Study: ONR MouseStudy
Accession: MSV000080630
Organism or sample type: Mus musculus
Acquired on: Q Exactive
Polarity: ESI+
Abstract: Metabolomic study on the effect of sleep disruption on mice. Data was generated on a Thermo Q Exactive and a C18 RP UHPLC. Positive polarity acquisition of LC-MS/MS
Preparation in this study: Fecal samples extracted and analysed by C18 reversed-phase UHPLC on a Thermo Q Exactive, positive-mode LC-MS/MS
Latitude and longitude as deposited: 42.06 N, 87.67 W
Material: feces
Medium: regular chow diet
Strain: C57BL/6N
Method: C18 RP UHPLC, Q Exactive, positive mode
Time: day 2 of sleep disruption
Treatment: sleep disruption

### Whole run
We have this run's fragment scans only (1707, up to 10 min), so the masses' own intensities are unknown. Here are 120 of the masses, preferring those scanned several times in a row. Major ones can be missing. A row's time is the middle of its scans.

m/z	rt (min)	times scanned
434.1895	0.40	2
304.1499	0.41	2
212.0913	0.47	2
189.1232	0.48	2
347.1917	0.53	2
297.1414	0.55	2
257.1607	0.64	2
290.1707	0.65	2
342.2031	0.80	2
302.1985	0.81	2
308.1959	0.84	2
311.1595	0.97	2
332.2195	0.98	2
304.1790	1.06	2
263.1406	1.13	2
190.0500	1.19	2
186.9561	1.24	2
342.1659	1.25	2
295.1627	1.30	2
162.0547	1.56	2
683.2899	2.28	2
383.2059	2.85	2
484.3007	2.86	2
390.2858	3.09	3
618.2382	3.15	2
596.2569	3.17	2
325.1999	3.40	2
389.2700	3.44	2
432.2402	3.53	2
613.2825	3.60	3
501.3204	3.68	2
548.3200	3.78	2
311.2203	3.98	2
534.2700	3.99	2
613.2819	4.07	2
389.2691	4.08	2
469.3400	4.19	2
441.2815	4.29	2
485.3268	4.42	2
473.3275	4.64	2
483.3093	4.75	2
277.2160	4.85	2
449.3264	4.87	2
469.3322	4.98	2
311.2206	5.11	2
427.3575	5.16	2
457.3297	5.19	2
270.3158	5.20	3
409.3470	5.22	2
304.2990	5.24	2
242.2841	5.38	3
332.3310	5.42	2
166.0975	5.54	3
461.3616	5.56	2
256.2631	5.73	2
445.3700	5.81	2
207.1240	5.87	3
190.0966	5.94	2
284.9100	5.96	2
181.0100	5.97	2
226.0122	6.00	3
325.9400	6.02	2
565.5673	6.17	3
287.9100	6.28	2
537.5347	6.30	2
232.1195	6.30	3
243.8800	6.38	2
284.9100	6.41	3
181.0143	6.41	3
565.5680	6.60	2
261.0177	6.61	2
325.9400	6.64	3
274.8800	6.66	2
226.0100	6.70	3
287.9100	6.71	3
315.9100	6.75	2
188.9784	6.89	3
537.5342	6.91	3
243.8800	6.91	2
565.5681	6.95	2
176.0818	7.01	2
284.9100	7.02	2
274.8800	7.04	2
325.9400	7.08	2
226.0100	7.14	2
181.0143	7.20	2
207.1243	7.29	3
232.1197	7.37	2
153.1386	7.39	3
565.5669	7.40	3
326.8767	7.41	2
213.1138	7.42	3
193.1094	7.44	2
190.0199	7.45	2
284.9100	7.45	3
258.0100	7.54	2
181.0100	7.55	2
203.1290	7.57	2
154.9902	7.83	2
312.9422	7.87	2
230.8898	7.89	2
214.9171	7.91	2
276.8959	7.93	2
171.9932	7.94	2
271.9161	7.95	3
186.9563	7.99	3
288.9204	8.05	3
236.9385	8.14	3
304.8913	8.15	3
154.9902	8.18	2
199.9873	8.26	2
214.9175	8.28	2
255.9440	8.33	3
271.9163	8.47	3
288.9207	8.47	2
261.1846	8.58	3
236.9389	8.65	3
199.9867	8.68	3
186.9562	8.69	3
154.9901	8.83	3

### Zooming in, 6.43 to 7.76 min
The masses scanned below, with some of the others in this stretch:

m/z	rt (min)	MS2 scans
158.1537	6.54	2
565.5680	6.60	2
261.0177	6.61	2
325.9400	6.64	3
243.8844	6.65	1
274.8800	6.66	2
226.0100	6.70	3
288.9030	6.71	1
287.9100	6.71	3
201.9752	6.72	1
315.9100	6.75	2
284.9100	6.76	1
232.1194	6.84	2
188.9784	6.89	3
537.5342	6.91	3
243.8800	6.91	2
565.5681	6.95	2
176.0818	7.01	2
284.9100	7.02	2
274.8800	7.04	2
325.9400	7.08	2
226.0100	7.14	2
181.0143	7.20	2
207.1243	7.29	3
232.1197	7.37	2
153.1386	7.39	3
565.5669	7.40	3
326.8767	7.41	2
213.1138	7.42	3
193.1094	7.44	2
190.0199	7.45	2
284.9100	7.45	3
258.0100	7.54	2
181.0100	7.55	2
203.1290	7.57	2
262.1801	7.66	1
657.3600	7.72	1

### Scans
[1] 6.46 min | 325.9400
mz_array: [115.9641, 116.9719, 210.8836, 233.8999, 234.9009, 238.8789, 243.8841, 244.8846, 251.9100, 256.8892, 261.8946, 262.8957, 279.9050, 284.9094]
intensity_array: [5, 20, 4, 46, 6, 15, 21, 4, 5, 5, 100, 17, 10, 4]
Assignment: Reads as inorganic or metal-containing ion.

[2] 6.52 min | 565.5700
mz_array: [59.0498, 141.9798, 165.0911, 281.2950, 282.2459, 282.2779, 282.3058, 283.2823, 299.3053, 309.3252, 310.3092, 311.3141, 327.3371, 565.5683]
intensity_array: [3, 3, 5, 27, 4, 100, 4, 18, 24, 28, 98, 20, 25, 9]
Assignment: [M+H]+ of C36H72N2O2; probably N-[2-(hexadecanoylamino)ethyl]octadecanamide, CCCCCCCCCCCCCCCCCC(=O)NCCNC(=O)CCCCCCCCCCCCCCC or a near isomer. Likely class: Fatty Acyls.
Annotated peaks:
  m/z 565.5683 C36H73N2O2+ precursor
  m/z 327.3371 C20H43N2O+
  m/z 310.3092 C20H40NO+
  m/z 309.3252 C20H41N2+
  m/z 299.3053 C18H39N2O+
  m/z 282.2779 C18H36NO+
  m/z 281.2950 C18H37N2+
  m/z 165.0911 C10H13O2+

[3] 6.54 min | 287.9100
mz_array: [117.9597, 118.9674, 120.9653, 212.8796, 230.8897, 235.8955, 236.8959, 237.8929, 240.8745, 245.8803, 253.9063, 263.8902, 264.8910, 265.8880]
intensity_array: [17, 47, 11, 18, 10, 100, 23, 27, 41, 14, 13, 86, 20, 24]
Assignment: Reads as inorganic or metal-containing ion.

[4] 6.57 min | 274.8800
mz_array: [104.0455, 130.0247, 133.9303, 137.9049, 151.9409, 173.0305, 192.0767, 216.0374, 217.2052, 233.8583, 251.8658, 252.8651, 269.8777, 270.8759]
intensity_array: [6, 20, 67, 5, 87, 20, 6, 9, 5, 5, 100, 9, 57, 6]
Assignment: Reads as inorganic or metal-containing ion.

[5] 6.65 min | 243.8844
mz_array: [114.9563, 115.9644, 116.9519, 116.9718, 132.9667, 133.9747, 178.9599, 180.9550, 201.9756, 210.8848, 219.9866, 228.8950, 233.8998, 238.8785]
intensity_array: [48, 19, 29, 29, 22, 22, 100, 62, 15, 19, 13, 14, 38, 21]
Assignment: Reads as inorganic or metal-containing ion.

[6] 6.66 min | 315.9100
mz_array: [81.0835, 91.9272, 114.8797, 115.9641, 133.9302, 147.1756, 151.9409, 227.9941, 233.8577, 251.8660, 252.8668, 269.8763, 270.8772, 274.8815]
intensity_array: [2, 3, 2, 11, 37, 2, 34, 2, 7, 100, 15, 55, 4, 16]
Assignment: Reads as inorganic or metal-containing ion.

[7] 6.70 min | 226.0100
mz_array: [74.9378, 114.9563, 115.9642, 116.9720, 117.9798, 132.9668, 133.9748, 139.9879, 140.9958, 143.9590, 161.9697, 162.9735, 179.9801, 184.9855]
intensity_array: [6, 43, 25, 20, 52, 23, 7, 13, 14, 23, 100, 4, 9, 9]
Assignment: Reads as inorganic or metal-containing ion.

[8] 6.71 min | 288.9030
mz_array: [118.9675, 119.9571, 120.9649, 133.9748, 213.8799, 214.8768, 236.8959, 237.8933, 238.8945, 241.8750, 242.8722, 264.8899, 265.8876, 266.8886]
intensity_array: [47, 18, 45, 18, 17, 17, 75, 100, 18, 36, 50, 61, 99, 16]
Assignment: Reads as inorganic or metal-containing ion.

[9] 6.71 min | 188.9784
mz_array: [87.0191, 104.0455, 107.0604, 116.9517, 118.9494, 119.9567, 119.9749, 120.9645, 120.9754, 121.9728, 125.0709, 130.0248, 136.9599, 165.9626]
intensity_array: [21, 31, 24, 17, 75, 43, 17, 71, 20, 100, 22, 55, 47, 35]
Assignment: Reads as inorganic or metal-containing ion.

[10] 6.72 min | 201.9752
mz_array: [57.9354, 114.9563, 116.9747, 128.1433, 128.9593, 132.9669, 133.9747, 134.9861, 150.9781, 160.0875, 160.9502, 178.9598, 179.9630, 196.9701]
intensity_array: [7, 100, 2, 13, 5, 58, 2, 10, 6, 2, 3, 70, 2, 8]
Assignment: Reads as inorganic or metal-containing ion.

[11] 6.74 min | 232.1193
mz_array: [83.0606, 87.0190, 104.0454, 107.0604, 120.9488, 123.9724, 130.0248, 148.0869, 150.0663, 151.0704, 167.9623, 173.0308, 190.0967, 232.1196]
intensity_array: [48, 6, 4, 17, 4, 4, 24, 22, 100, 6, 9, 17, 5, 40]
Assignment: Ion C11H14N5O+, likely [M+H]+ of C11H13N5O; structure open.
Annotated peaks:
  m/z 232.1196 C11H14N5O+ precursor
  m/z 190.0967 C10H12N3O+ loss of CH2N2
  m/z 150.0663 C7H8N3O+ loss of C4H6N2
  m/z 148.0869 C8H10N3+ loss of C3H4N2O
  m/z 107.0604 C6H7N2+
  m/z 83.0606 C4H7N2+

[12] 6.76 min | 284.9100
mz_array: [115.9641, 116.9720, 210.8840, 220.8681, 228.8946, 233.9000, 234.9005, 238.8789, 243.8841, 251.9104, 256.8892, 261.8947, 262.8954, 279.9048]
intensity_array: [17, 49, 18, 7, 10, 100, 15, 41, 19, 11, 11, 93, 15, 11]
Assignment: Reads as inorganic or metal-containing ion.

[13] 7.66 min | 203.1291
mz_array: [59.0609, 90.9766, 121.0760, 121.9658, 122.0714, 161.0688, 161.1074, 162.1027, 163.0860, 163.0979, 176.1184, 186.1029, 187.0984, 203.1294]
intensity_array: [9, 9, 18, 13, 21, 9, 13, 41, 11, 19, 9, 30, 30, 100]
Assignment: The ion is C11H15N4+.
Annotated peaks:
  m/z 203.1294 C11H15N4+ precursor
  m/z 187.0984 C10H11N4+ loss of CH4
  m/z 186.1029 C11H12N3+ loss of NH3
  m/z 176.1184 C10H14N3+ loss of HCN
  m/z 163.0979 C8H11N4+ loss of C3H4
  m/z 162.1027 C9H12N3+ loss of C2H3N
  m/z 161.1074 C10H13N2+ loss of CH2N2
  m/z 122.0714 C6H8N3+ loss of C5H7N
  m/z 121.0760 C7H9N2+ loss of C4H6N2
  m/z 59.0609 C2H7N2+

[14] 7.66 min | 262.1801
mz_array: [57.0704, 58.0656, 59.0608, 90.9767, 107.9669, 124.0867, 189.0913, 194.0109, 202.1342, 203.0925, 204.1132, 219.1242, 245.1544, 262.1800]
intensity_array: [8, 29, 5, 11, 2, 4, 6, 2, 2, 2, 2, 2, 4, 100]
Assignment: The ion is C16H24NO2+.
Annotated peaks:
  m/z 262.1800 C16H24NO2+ precursor
  m/z 245.1544 C16H21O2+ loss of NH3
  m/z 189.0913 C12H13O2+ loss of C4H11N
  m/z 58.0656 C3H8N+
  m/z 57.0704 C4H9+

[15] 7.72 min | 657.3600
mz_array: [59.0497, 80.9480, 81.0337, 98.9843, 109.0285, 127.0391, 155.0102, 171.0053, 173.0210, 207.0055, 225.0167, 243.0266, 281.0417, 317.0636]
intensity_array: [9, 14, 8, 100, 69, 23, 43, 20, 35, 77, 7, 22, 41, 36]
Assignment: Formula candidates: C30H58O13P+, score 0.15; C35H54NaO10+, score 0.10. Fragments with one fitting formula: 59.0497 C3H7O+.

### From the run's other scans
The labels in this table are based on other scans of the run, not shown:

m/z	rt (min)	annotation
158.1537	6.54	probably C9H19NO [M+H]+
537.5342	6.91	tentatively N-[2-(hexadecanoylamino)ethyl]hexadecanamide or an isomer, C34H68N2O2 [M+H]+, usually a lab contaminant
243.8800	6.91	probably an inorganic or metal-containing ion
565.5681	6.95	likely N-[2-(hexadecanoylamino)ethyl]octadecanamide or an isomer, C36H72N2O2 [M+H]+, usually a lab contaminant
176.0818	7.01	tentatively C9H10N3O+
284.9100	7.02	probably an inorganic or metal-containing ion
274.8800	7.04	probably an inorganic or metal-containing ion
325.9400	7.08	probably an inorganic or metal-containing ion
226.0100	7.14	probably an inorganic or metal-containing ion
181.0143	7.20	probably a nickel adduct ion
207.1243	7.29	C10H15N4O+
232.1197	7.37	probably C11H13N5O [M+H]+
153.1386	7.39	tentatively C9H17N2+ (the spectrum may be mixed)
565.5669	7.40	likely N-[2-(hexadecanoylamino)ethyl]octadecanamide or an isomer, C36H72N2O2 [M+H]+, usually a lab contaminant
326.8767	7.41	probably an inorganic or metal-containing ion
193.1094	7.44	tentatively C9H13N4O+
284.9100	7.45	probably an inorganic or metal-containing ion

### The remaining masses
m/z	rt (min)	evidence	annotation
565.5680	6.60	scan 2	likely N-[2-(hexadecanoylamino)ethyl]octadecanamide or an isomer, C36H72N2O2 [M+H]+, usually a lab contaminant
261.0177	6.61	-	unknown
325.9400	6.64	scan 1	probably an inorganic or metal-containing ion
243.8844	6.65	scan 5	probably an inorganic or metal-containing ion
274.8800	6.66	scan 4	probably an inorganic or metal-containing ion
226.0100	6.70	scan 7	probably an inorganic or metal-containing ion
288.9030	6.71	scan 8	probably an inorganic or metal-containing ion
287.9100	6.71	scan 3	probably an inorganic or metal-containing ion
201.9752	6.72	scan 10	probably an inorganic or metal-containing ion
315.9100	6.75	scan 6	probably an inorganic or metal-containing ion
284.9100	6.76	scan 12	probably an inorganic or metal-containing ion
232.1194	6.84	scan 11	probably C11H13N5O [M+H]+
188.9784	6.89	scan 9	probably an inorganic or metal-containing ion
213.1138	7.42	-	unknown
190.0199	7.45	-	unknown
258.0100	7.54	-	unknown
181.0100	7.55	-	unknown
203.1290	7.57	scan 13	C11H15N4+
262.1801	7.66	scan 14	C16H24NO2+
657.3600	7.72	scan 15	unknown